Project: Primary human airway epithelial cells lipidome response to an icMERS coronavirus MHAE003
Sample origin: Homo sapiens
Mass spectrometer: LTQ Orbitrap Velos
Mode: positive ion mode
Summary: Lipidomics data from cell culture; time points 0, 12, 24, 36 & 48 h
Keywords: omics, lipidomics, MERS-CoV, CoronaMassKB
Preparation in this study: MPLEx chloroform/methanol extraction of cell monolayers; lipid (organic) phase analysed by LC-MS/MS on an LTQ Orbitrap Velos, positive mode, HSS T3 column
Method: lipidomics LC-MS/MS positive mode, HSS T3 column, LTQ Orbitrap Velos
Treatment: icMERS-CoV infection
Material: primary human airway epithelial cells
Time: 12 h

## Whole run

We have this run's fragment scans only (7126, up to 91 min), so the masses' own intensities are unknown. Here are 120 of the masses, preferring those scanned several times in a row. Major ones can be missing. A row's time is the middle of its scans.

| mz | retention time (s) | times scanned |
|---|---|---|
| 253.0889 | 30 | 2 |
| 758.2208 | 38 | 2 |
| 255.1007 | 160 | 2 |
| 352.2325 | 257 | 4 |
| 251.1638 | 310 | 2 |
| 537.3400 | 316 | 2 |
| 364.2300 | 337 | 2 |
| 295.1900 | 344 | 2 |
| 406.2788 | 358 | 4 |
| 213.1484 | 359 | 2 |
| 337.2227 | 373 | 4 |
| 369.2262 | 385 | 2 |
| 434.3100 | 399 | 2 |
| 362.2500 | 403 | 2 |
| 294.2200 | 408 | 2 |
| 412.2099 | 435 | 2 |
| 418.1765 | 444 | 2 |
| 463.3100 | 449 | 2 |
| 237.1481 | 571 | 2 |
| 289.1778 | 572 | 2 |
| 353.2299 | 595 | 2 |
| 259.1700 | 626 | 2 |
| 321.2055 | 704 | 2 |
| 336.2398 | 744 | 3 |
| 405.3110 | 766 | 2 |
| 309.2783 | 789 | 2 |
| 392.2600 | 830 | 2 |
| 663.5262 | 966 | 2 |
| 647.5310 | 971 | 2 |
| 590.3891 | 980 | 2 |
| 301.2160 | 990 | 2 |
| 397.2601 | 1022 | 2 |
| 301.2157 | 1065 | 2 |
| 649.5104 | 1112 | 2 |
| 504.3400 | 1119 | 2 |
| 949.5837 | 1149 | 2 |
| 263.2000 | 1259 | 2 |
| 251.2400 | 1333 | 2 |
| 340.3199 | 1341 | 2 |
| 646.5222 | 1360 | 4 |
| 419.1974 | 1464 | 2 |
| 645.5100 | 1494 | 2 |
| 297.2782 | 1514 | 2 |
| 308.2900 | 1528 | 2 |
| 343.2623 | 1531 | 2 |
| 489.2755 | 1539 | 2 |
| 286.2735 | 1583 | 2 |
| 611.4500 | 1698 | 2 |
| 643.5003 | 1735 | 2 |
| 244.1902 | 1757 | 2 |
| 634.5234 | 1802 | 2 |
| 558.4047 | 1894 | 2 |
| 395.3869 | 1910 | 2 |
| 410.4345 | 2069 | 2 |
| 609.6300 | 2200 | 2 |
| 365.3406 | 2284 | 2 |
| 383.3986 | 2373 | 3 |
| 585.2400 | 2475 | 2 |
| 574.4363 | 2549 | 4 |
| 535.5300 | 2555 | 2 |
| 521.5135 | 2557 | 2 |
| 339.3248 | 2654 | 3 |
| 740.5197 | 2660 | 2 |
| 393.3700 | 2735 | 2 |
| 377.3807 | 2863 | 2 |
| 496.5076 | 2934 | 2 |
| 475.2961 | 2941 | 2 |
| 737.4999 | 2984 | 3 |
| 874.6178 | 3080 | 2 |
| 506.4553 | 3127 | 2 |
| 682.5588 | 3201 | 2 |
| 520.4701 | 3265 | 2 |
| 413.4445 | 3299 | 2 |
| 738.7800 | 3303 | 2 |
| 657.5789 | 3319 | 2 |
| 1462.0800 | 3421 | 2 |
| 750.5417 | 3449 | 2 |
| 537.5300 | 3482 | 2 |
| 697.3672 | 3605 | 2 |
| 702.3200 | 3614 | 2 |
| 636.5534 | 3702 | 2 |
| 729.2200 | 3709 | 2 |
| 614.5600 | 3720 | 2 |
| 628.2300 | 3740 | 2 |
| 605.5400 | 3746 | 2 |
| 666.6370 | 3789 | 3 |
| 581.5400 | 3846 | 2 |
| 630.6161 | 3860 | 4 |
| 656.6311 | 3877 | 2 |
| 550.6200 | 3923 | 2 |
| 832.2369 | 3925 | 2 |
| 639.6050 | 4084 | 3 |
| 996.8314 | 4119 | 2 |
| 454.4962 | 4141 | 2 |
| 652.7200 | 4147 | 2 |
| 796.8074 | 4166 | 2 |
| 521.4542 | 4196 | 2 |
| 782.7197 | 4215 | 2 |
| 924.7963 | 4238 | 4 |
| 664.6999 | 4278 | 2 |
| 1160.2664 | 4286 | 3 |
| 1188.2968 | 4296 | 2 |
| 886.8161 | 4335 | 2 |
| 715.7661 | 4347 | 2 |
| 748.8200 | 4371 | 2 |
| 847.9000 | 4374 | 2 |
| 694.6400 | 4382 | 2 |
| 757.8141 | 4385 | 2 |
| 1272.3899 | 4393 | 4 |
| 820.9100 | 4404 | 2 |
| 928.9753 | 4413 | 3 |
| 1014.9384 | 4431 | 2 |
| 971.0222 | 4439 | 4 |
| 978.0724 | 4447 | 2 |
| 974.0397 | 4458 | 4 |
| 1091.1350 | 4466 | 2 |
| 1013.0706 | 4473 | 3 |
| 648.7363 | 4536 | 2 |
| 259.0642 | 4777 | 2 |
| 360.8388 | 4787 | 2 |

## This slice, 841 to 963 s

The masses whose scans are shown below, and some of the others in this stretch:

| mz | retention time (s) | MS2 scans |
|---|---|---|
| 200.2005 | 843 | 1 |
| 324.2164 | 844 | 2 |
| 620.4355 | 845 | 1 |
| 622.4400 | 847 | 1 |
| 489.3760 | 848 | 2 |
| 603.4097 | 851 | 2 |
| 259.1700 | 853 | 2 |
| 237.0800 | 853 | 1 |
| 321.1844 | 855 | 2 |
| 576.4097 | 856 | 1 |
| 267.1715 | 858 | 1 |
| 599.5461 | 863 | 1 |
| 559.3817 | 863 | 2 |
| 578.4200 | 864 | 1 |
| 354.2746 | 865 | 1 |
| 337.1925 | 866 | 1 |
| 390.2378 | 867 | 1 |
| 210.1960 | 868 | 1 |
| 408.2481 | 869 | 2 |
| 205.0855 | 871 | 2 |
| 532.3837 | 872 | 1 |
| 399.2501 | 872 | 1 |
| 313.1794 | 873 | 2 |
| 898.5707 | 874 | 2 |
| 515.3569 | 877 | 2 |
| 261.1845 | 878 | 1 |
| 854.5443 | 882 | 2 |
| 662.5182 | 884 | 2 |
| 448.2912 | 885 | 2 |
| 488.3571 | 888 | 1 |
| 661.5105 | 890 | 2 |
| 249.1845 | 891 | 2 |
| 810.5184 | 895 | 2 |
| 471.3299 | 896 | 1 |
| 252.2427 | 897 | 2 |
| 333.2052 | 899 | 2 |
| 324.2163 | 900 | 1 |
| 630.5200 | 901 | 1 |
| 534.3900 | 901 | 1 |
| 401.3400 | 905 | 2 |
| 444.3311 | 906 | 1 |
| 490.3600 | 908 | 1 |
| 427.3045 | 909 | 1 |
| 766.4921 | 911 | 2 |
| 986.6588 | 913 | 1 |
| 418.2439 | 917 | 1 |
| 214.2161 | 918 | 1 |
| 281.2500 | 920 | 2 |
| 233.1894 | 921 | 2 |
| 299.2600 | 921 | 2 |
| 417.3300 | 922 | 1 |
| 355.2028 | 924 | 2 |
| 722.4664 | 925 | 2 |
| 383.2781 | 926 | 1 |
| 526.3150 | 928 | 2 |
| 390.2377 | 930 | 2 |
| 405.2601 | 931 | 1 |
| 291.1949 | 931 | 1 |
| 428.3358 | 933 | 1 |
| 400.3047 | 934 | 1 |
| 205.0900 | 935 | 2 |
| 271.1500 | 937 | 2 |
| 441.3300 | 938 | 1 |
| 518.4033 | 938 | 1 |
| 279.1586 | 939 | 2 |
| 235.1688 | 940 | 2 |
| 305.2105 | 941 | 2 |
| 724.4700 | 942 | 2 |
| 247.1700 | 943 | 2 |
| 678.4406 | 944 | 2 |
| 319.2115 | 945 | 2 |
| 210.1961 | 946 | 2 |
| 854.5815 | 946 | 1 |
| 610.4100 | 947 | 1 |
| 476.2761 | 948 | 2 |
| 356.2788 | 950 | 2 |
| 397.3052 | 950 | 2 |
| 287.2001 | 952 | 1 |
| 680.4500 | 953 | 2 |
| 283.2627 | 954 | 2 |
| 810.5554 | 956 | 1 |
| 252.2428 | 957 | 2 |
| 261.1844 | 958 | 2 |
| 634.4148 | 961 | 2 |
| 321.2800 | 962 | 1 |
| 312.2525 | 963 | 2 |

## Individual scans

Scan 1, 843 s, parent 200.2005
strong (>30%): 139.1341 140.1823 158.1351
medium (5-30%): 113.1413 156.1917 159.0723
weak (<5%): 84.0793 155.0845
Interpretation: Ion formula C12H26NO+; adduct and structure open. Some main peaks are unassigned, so the spectrum may be mixed.

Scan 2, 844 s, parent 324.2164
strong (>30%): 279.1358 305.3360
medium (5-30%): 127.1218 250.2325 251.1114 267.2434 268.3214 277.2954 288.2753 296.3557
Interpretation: Ion formula probably C18H30NO4+. This scan alone may not settle the call.

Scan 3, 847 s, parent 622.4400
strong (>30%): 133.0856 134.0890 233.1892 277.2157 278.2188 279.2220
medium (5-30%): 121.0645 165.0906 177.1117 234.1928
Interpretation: [M+NH4]+ of C32H58O10; a weak lead is CCCCCCCCc1ccc(OCCOCCOCCOCCOCCOCCOCCOCCOCCO)cc1 or something close to it. The selected precursor is its M+2 isotope peak. (p = 0.50)

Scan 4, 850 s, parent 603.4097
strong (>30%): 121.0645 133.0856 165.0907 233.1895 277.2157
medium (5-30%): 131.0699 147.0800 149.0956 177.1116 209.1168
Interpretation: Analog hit: Nonoxynol-9 | CCCCCCCCCc1ccc(OCCOCCOCCOCCOCCOCCOCCOCCOCCO)cc1 | [M+H]+ | delta -14.0157 | -CH2. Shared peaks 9, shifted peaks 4. So [M+H]+ of C32H58O10. Suggests one CH2 fewer (demethylated form or lower homolog). Treat the relationship as a lead only.
Annotated peaks: 121.0645: C8H9O+; 133.0856: C6H13O3+; 147.0800: C10H11O+; 165.0907: C10H13O2+; 177.1116: C8H17O4+; 209.1168: C12H17O3+; 233.1895: C16H25O+; 277.2157: C18H29O2+

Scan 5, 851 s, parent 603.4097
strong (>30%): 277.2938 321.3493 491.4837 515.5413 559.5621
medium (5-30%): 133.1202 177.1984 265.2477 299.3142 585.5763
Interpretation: Ion formula probably C32H59O10+. This scan alone may not settle the call. Some main peaks are unassigned, so the spectrum may be mixed.

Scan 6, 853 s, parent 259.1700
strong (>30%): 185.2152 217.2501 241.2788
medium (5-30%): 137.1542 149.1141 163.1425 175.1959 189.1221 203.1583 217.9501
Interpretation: Ion formula C17H23O2+; adduct and structure open. This scan alone may not settle the call. Some main peaks are unassigned, so the spectrum may be mixed.

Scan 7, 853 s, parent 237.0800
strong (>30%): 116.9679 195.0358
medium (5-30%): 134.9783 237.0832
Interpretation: Likely inorganic or metal-containing ion. (p = 0.93)

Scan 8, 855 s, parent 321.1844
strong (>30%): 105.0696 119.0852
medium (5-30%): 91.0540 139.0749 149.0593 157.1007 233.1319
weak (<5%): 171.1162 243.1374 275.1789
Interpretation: Ion formula C22H25O2+; adduct and structure open. (p = 1.00).
Annotated peaks: 91.0540: C7H7+; 105.0696: C8H9+; 119.0852: C9H11+; 139.0749: C8H11O2+; 149.0593: C9H9O2+; 157.1007: C12H13+; 171.1162: C13H15+; 233.1319: C18H17+ (loss of C4H8O2); 243.1374: C16H19O2+ (loss of C6H6); 275.1789: C21H23+ (loss of CH2O2)

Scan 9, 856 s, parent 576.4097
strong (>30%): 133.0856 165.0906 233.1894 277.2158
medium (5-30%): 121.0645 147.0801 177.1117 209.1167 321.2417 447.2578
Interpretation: Tentatively Anapoe-X-114, CC(C)(C)CC(C)(C)c1ccc(OCCOCCOCCOCCOCCOCCOCCOCCO)cc1 (C30H54O9, [M+NH4]+). (p = 0.61). Class: Benzene and substituted derivatives.
Annotated peaks: 121.0645: C8H9O+; 133.0856: C6H13O3+; 147.0801: C10H11O+; 165.0906: C10H13O2+; 177.1117: C8H17O4+; 209.1167: C12H17O3+; 233.1894: C16H25O+; 277.2158: C18H29O2+; 447.2578: C22H39O9+
Chance of each structure for C30H54O9 [M+NH4]+: Anapoe-X-114, CC(C)(C)CC(C)(C)c1ccc(OCCOCCOCCOCCOCCOCCOCCOCCO)cc1: 0.61; something else: 0.39

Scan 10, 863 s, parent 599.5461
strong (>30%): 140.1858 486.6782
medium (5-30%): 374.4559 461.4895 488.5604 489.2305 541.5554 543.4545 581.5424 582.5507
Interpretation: Ion formula C35H67N8+; adduct and structure open. This scan alone may not settle the call.

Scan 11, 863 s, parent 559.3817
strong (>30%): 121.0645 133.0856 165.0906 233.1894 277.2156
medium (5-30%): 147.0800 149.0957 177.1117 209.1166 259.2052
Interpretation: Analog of Nonoxynol-9 (CCCCCCCCCc1ccc(OCCOCCOCCOCCOCCOCCOCCOCCOCCO)cc1); mass difference -58.0419, -C3H6O. (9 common, 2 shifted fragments) That gives C30H54O9 ([M+H]+). The link is tentative.
Annotated peaks: 121.0645: C8H9O+; 133.0856: C6H13O3+; 147.0800: C10H11O+; 165.0906: C10H13O2+; 177.1117: C8H17O4+; 209.1166: C12H17O3+; 233.1894: C16H25O+; 277.2156: C18H29O2+

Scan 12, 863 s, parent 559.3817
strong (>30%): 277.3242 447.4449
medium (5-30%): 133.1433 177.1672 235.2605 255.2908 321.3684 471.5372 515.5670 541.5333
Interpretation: Ion formula C30H55O9+; adduct and structure open. This scan alone may not settle the call. Some main peaks are unassigned, so the spectrum may be mixed.

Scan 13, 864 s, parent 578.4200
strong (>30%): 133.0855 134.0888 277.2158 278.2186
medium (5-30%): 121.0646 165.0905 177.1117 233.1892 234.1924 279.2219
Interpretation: Unknown.

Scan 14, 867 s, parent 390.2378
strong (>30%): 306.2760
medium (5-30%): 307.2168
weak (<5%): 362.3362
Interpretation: Ion formula probably C21H32N3O4+. This ion alone may not settle the call. Some main peaks are unassigned, so the spectrum may be mixed.

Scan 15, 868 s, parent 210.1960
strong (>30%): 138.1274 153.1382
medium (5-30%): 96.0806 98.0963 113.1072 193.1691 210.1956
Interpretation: Likely formula C12H23N3 ([M+H]+, ion C12H24N3+). (p = 0.85).
Annotated peaks: 96.0806: C6H10N+; 98.0963: C6H12N+; 113.1072: C6H13N2+ (loss of C6H11N); 138.1274: C9H16N+ (loss of C3H8N2); 153.1382: C9H17N2+ (loss of C3H7N); 193.1691: C12H21N2+ (loss of NH3); 210.1956: precursor

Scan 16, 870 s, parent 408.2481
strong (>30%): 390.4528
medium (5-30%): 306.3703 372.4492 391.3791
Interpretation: Ion formula probably C21H34N3O5+. This scan alone may not settle the call. Some main peaks are unassigned, so the spectrum may be mixed.

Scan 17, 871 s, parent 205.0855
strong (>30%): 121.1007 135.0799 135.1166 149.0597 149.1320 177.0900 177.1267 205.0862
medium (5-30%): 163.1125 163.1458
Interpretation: Ion formula probably C12H13O3+.

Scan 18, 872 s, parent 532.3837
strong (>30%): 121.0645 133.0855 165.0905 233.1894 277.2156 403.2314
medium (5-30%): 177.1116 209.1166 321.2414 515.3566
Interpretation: [M+NH4]+ of C28H50O8, probably CC(C)(C)CC(C)(C)c1ccc(OCCOCCOCCOCCOCCOCCOCCO)cc1. (p = 0.74). Class: Benzene and substituted derivatives.
Annotated peaks: 121.0645: C8H9O+; 165.0905: C10H13O2+; 209.1166: C12H17O3+; 233.1894: C16H25O+; 277.2156: C18H29O2+; 403.2314: C20H35O8+; 515.3566: C28H51O8+ (loss of NH3)
Chance of each structure for C28H50O8 [M+NH4]+: CC(C)(C)CC(C)(C)c1ccc(OCCOCCOCCOCCOCCOCCOCCO)cc1: 0.74; something else: 0.26

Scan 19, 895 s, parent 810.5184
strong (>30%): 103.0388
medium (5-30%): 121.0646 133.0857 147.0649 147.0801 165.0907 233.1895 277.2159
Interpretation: Likely formula C40H72O15 ([M+NH4]+, ion C40H76NO15+). (p = 0.98). Class: Benzene and substituted derivatives.
Annotated peaks: 103.0388: C4H7O3+; 121.0646: C8H9O+; 133.0857: C6H13O3+; 147.0649: C6H11O4+; 147.0801: C10H11O+; 165.0907: C10H13O2+; 233.1895: C16H25O+; 277.2159: C18H29O2+
Chance of each structure for C40H72O15 [M+NH4]+: CCCCCCCCc1ccc(OCCOCCOCCOCCOCCOCCOCCOCCOCCOCCOCCOCCOCC(=O)O)cc1: 0.25; CC(C)(C)CC(C)(C)c1ccc(OCCOCCOCCOCCOCCOCCOCCOCCOCCOCCOCCOCCOCC(=O)O)cc1 (in silico): 0.13; something else: 0.62

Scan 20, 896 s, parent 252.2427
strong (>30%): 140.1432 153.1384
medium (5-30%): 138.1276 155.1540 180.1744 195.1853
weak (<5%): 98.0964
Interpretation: Likely formula C15H29N3 ([M+H]+, ion C15H30N3+). (p = 0.98).
Annotated peaks: 98.0964: C6H12N+; 138.1276: C9H16N+; 140.1432: C9H18N+; 153.1384: C9H17N2+ (loss of C6H13N); 155.1540: C9H19N2+ (loss of C6H11N); 180.1744: C12H22N+ (loss of C3H8N2); 195.1853: C12H23N2+ (loss of C3H7N)

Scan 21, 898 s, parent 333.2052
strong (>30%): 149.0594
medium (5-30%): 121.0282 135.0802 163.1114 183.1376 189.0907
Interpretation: Likely formula C20H28O4 ([M+H]+, ion C20H29O4+). (p = 0.94).
Annotated peaks: 121.0282: C7H5O2+; 135.0802: C9H11O+; 149.0594: C9H9O2+; 163.1114: C11H15O+; 183.1376: C11H19O2+; 189.0907: C12H13O2+

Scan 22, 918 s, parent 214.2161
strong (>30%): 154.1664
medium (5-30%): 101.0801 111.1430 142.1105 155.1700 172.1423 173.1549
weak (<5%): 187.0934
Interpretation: Ion formula probably C13H28NO+. This scan alone may not settle the call. Some main peaks are unassigned, so the spectrum may be mixed.

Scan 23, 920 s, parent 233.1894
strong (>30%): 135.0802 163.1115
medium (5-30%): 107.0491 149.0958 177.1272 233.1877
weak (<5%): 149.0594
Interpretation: Ion formula C16H25O+; adduct and structure open. (p = 1.00).
Annotated peaks: 107.0491: C7H7O+; 135.0802: C9H11O+ (loss of C7H14); 149.0958: C10H13O+ (loss of C6H12); 163.1115: C11H15O+ (loss of C5H10); 177.1272: C12H17O+ (loss of C4H8); 233.1877: precursor
Chance of each structure for C16H24O [M+H]+: 6-ethoxy-1,1,4,4-tetramethyl-2,3-dihydronaphthalene, CCOc1ccc2c(c1)C(C)(C)CCC2(C)C: 0.06; 3-ethyl-5,5,8,8-tetramethyl-6,7-dihydronaphthalen-2-ol, CCc1cc2c(cc1O)C(C)(C)CCC2(C)C: 0.05; something else: 0.89

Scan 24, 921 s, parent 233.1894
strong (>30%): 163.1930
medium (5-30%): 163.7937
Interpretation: Ion formula C16H25O+; adduct and structure open. This scan alone may not settle the call. Some main peaks are unassigned, so the spectrum may be mixed.

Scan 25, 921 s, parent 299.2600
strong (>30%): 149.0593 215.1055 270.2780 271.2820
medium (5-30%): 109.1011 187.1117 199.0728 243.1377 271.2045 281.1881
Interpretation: Small ions: 109.1011 C8H13+.

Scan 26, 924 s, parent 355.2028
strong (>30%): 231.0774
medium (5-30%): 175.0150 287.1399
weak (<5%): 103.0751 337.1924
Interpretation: Ion formula probably C19H32O4P+. (p = 0.61).
Annotated peaks: 175.0150: C6H8O4P+; 231.0774: C10H16O4P+; 287.1399: C14H24O4P+ (loss of C5H8); 337.1924: C19H30O3P+ (loss of H2O)

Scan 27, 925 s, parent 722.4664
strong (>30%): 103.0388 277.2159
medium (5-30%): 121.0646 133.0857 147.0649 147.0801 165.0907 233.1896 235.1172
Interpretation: Tentatively CC(C)(C)CC(C)(C)c1ccc(OCCOCCOCCOCCOCCOCCOCCOCCOCCOCCOCC(=O)O)cc1 (C36H64O13, [M+NH4]+). (p = 0.54).
Annotated peaks: 103.0388: C4H7O3+; 121.0646: C8H9O+; 133.0857: C6H13O3+; 147.0649: C6H11O4+; 147.0801: C10H11O+; 165.0907: C10H13O2+; 233.1896: C16H25O+; 235.1172: C10H19O6+; 277.2159: C18H29O2+
Chance of each structure for C36H64O13 [M+NH4]+: CC(C)(C)CC(C)(C)c1ccc(OCCOCCOCCOCCOCCOCCOCCOCCOCCOCCOCC(=O)O)cc1: 0.54; CCCCCCCCc1ccc(OCCOCCOCCOCCOCCOCCOCCOCCOCCOCCOCC(=O)O)cc1: 0.14; something else: 0.32

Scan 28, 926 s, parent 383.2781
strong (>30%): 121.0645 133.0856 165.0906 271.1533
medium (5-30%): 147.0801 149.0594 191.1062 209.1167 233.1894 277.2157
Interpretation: [M+H]+ of C22H38O5, probably Triton X-45(n=4), CC(C)(C)CC(C)(C)c1ccc(OCCOCCOCCOCCO)cc1. (p = 0.75). Class: Benzene and substituted derivatives.
Annotated peaks: 121.0645: C8H9O+; 147.0801: C10H11O+; 149.0594: C9H9O2+; 165.0906: C10H13O2+; 191.1062: C12H15O2+; 209.1167: C12H17O3+; 233.1894: C16H25O+; 271.1533: C14H23O5+; 277.2157: C18H29O2+
Chance of each structure for C22H38O5 [M+H]+: Triton X-45(n=4), CC(C)(C)CC(C)(C)c1ccc(OCCOCCOCCOCCO)cc1: 0.75; something else: 0.25

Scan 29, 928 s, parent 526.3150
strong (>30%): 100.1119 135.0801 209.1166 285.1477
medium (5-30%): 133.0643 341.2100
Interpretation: Ion formula C31H44NO6+; adduct and structure open. (p = 0.98). Class: Benzene and substituted derivatives.
Annotated peaks: 133.0643: C9H9O+; 135.0801: C9H11O+; 209.1166: C12H17O3+; 285.1477: C18H21O3+; 341.2100: C22H29O3+

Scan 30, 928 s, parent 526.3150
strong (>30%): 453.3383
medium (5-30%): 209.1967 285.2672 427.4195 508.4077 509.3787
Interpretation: Ion formula C31H44NO6+; adduct and structure open. This scan alone may not settle the call. Some main peaks are unassigned, so the spectrum may be mixed.

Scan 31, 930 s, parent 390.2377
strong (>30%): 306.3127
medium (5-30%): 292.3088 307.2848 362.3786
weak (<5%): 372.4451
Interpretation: Ion formula C21H32N3O4+; adduct and structure open. This scan alone may not settle the call. Some main peaks are unassigned, so the spectrum may be mixed.

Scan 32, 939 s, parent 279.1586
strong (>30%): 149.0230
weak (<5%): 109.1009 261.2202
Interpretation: Tentative: Dibutyl phthalate (C16H22O4, [M+H]+), CCCCOC(=O)c1ccccc1C(=O)OCCCC, or a close isomer. Compound class: Benzenoids > Benzene and substituted derivatives.
Annotated peaks: 109.1009: C8H13+; 149.0230: C8H5O3+

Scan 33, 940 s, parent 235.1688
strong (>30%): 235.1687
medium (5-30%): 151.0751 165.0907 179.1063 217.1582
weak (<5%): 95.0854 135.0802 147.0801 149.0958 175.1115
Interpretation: Likely formula C15H22O2 ([M+H]+, ion C15H23O2+). (p = 0.98). Class: Organooxygen compounds.
Annotated peaks: 95.0854: C7H11+; 135.0802: C9H11O+; 147.0801: C10H11O+ (loss of C5H12O); 149.0958: C10H13O+ (loss of C5H10O); 151.0751: C9H11O2+ (loss of C6H12); 165.0907: C10H13O2+ (loss of C5H10); 175.1115: C12H15O+ (loss of C3H8O); 179.1063: C11H15O2+ (loss of C4H8); 217.1582: C15H21O+ (loss of H2O); 235.1687: precursor

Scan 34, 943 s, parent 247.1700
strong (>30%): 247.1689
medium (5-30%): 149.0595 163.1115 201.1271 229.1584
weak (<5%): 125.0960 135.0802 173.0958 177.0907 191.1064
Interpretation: Likely formula C16H22O2 ([M+H]+, ion C16H23O2+). (p = 0.94).
Annotated peaks: 125.0960: C8H13O+; 135.0802: C9H11O+; 149.0595: C9H9O2+ (loss of C7H14); 163.1115: C11H15O+ (loss of C5H8O); 173.0958: C12H13O+ (loss of C4H10O); 177.0907: C11H13O2+ (loss of C5H10); 191.1064: C12H15O2+ (loss of C4H8); 201.1271: C14H17O+ (loss of C2H6O); 229.1584: C16H21O+ (loss of H2O); 247.1689: precursor

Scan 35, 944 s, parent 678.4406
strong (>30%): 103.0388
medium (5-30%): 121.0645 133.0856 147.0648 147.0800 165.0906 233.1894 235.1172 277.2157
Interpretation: Likely formula C34H60O12 ([M+NH4]+, ion C34H64NO12+). (p = 0.99).
Annotated peaks: 103.0388: C4H7O3+; 121.0645: C8H9O+; 133.0856: C6H13O3+; 147.0648: C6H11O4+; 147.0800: C10H11O+; 165.0906: C10H13O2+; 233.1894: C16H25O+; 235.1172: C10H19O6+; 277.2157: C18H29O2+
Chance of each structure for C34H60O12 [M+NH4]+: CC(C)(C)CC(C)(C)c1ccc(OCCOCCOCCOCCOCCOCCOCCOCCOCCOCC(=O)O)cc1 (in silico): 0.14; CCCCCCCCc1ccc(OCCOCCOCCOCCOCCOCCOCCOCCOCCOCC(=O)O)cc1: 0.14; something else: 0.72

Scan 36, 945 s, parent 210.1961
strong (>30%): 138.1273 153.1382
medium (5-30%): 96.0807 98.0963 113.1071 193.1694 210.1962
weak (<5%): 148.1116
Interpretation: Likely formula C12H23N3 ([M+H]+, ion C12H24N3+). (p = 0.85).
Annotated peaks: 96.0807: C6H10N+; 98.0963: C6H12N+; 113.1071: C6H13N2+ (loss of C6H11N); 138.1273: C9H16N+ (loss of C3H8N2); 153.1382: C9H17N2+ (loss of C3H7N); 193.1694: C12H21N2+ (loss of NH3); 210.1962: precursor

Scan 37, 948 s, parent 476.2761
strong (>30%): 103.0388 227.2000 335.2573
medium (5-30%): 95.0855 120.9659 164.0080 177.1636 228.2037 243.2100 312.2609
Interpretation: LPE 18:3, C23H42NO7P, [M+H]+; lysophosphatidylethanolamine by its class-specific fragments.
Annotated peaks: 95.0855: C7H11+; 103.0388: C4H7O3+; 177.1636: C13H21+; 227.2000: C14H27O2+; 243.2100: C18H27+; 335.2573: C21H35O3+

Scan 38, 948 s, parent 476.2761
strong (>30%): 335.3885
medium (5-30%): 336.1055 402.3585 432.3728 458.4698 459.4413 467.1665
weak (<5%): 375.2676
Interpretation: Ion formula probably C23H43NO7P+. Some main peaks are unassigned, so the spectrum may be mixed.

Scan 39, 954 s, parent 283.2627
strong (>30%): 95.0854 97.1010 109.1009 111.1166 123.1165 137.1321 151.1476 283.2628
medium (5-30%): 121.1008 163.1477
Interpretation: Likely formula C18H34O2 ([M+H]+, ion C18H35O2+). (p = 0.90).
Annotated peaks: 95.0854: C7H11+; 97.1010: C7H13+; 109.1009: C8H13+; 111.1166: C8H15+; 121.1008: C9H13+; 123.1165: C9H15+; 137.1321: C10H17+; 151.1476: C11H19+; 283.2628: precursor

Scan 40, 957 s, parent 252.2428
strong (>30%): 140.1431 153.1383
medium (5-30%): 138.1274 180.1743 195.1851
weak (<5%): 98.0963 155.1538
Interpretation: Likely formula C15H29N3 ([M+H]+, ion C15H30N3+). (p = 0.98).
Annotated peaks: 98.0963: C6H12N+; 138.1274: C9H16N+; 140.1431: C9H18N+; 153.1383: C9H17N2+ (loss of C6H13N); 155.1538: C9H19N2+ (loss of C6H11N); 180.1743: C12H22N+ (loss of C3H8N2); 195.1851: C12H23N2+ (loss of C3H7N)

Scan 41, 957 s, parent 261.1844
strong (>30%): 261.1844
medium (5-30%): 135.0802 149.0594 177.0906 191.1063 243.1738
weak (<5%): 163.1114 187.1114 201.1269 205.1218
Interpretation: Likely formula C17H24O2 ([M+H]+, ion C17H25O2+). (p = 0.85).
Annotated peaks: 135.0802: C9H11O+; 149.0594: C9H9O2+; 163.1114: C11H15O+ (loss of C6H10O); 177.0906: C11H13O2+ (loss of C6H12); 187.1114: C13H15O+ (loss of C4H10O); 191.1063: C12H15O2+ (loss of C5H10); 201.1269: C14H17O+ (loss of C3H8O); 205.1218: C13H17O2+ (loss of C4H8); 243.1738: C17H23O+ (loss of H2O); 261.1844: precursor

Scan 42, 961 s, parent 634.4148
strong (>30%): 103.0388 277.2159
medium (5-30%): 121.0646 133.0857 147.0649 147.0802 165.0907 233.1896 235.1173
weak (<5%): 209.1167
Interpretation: Likely formula C32H56O11 ([M+NH4]+, ion C32H60NO11+). (p = 0.92).
Annotated peaks: 103.0388: C4H7O3+; 121.0646: C8H9O+; 133.0857: C6H13O3+; 147.0649: C6H11O4+; 147.0802: C10H11O+; 165.0907: C10H13O2+; 209.1167: C12H17O3+; 233.1896: C16H25O+; 235.1173: C10H19O6+; 277.2159: C18H29O2+
Chance of each structure for C32H56O11 [M+NH4]+: CC(C)(C)CC(C)(C)c1ccc(OCCOCCOCCOCCOCCOCCOCCOCCOCC(=O)O)cc1 (in silico): 0.16; CCCCCCCCc1ccc(OCCOCCOCCOCCOCCOCCOCCOCCOCC(=O)O)cc1: 0.07; CCCCCCCCc1ccccc1OCCOCCOCCOCCOCCOCCOCCOCCOCC(=O)O: 0.04; something else: 0.73

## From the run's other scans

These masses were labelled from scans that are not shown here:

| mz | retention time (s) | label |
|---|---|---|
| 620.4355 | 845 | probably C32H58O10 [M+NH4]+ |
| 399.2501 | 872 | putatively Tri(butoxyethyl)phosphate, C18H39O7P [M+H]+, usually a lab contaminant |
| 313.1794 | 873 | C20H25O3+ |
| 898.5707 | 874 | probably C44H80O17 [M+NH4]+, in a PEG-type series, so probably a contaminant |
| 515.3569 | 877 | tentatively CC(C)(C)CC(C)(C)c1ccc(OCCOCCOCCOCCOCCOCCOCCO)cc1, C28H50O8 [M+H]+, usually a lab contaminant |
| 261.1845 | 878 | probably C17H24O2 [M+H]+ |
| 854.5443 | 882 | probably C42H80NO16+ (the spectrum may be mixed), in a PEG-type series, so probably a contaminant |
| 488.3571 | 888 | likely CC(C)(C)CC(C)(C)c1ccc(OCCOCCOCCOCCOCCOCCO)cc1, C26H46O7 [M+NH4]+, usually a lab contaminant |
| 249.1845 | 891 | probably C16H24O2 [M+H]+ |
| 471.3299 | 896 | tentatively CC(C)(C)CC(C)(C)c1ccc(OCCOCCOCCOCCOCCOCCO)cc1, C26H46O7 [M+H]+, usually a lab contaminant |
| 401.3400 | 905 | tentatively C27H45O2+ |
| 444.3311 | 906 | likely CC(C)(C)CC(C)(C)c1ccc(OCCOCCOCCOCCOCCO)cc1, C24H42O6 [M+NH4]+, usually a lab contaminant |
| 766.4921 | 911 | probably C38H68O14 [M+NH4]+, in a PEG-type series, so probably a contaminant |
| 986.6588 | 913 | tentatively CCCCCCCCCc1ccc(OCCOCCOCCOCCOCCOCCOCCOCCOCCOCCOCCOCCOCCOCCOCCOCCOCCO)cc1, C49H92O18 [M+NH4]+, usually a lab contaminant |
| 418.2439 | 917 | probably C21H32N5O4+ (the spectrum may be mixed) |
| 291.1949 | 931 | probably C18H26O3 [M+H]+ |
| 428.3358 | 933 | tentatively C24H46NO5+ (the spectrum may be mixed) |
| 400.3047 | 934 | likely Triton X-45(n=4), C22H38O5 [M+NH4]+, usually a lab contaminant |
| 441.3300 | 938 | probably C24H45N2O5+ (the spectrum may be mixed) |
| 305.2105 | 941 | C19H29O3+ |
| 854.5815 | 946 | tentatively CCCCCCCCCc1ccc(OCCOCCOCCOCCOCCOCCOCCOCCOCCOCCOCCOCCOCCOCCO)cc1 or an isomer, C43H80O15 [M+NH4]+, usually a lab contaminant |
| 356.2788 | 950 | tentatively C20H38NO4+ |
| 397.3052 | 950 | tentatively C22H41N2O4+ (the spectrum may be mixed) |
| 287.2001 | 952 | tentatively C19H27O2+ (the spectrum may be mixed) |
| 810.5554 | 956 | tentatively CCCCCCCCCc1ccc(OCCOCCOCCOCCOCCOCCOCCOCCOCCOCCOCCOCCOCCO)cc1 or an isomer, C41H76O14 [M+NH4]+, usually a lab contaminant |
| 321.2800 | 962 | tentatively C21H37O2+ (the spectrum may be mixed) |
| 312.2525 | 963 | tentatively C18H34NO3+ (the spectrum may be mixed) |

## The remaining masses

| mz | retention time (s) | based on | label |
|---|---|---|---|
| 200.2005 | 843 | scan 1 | probably C12H26NO+ (the spectrum may be mixed) |
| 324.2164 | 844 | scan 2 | tentatively C18H30NO4+ |
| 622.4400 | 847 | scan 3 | perhaps an isotope peak of C32H62NO10+ |
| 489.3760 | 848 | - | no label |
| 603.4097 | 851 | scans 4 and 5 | probably C32H58O10 [M+H]+ |
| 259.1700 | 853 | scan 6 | probably C17H23O2+ (the spectrum may be mixed) |
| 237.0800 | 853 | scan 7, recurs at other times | probably an inorganic or metal-containing ion (perhaps background, or a peak's tail) |
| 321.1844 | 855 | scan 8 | C22H25O2+ |
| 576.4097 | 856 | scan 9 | tentatively Anapoe-X-114, C30H54O9 [M+NH4]+, usually a lab contaminant |
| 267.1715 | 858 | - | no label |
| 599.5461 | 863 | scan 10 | probably C35H67N8+ |
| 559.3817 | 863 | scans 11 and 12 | probably C30H54O9 [M+H]+ |
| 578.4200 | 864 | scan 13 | no label |
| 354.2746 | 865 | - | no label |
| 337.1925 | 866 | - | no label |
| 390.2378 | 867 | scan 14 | tentatively C21H32N3O4+ (the spectrum may be mixed) |
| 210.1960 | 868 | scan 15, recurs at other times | probably C12H23N3 [M+H]+ (perhaps background, or a peak's tail) |
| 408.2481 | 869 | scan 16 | tentatively C21H34N3O5+ (the spectrum may be mixed) |
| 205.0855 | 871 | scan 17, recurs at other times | tentatively C12H13O3+ (perhaps background, or a peak's tail) |
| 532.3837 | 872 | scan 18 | likely CC(C)(C)CC(C)(C)c1ccc(OCCOCCOCCOCCOCCOCCOCCO)cc1, C28H50O8 [M+NH4]+, usually a lab contaminant |
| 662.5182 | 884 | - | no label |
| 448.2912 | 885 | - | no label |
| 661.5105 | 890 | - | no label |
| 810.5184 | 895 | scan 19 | probably C40H72O15 [M+NH4]+, in a PEG-type series, so probably a contaminant |
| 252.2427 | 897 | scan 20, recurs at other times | probably C15H29N3 [M+H]+ (perhaps background, or a peak's tail) |
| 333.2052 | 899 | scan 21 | probably C20H28O4 [M+H]+ |
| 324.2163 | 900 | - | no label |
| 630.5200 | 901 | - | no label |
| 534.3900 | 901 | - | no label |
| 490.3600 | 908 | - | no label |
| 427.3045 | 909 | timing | probably [M+H]+ of the molecule that gives 444.3311 (likely CC(C)(C)CC(C)(C)c1ccc(OCCOCCOCCOCCOCCO)cc1), usually a lab contaminant |
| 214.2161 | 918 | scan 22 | tentatively C13H28NO+ (the spectrum may be mixed) |
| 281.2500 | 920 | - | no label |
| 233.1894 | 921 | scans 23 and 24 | C16H25O+ |
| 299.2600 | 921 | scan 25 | no label |
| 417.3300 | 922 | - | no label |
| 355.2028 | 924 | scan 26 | tentatively C19H32O4P+ |
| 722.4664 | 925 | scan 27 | tentatively CC(C)(C)CC(C)(C)c1ccc(OCCOCCOCCOCCOCCOCCOCCOCCOCCOCCOCC(=O)O)cc1, C36H64O13 [M+NH4]+, usually a lab contaminant |
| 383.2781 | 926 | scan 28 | likely Triton X-45(n=4), C22H38O5 [M+H]+, usually a lab contaminant |
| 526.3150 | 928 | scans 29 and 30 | C31H44NO6+ |
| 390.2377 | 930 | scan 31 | probably C21H32N3O4+ (the spectrum may be mixed) |
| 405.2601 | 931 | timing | probably [M+Na]+ of the molecule that gives 400.3047 (likely Triton X-45(n=4)), usually a lab contaminant |
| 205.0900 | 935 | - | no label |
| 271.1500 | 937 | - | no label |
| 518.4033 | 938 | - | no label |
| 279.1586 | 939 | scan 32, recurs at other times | tentatively Dibutyl phthalate or an isomer, C16H22O4 [M+H]+, usually a lab contaminant (perhaps background, or a peak's tail) |
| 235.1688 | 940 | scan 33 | probably C15H22O2 [M+H]+ |
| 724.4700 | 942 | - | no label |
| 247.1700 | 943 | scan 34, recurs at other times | probably C16H22O2 [M+H]+ (perhaps background, or a peak's tail) |
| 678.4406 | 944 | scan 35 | probably C34H60O12 [M+NH4]+, in a PEG-type series, so probably a contaminant |
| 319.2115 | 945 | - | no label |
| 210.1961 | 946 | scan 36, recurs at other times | probably C12H23N3 [M+H]+ (perhaps background, or a peak's tail) |
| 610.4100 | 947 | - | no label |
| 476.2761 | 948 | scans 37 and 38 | LPE 18:3, C23H42NO7P [M+H]+ |
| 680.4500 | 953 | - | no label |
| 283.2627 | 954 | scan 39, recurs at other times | probably C18H34O2 [M+H]+ (perhaps background, or a peak's tail) |
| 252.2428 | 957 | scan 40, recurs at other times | probably C15H29N3 [M+H]+ (perhaps background, or a peak's tail) |
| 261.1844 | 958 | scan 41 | probably C17H24O2 [M+H]+ |
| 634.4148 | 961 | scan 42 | probably C32H56O11 [M+NH4]+, in a PEG-type series, so probably a contaminant |

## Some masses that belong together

- At 906 s, 2 masses probably come from one molecule, likely CC(C)(C)CC(C)(C)c1ccc(OCCOCCOCCOCCOCCO)cc1 (C24H42O6), usually a lab contaminant: 444.3311 [M+NH4]+ and 427.3045 [M+H]+.
- At 934 s, 2 masses probably come from one molecule, likely Triton X-45(n=4) (C22H38O5), usually a lab contaminant: 400.3047 [M+NH4]+ and 405.2601 [M+Na]+.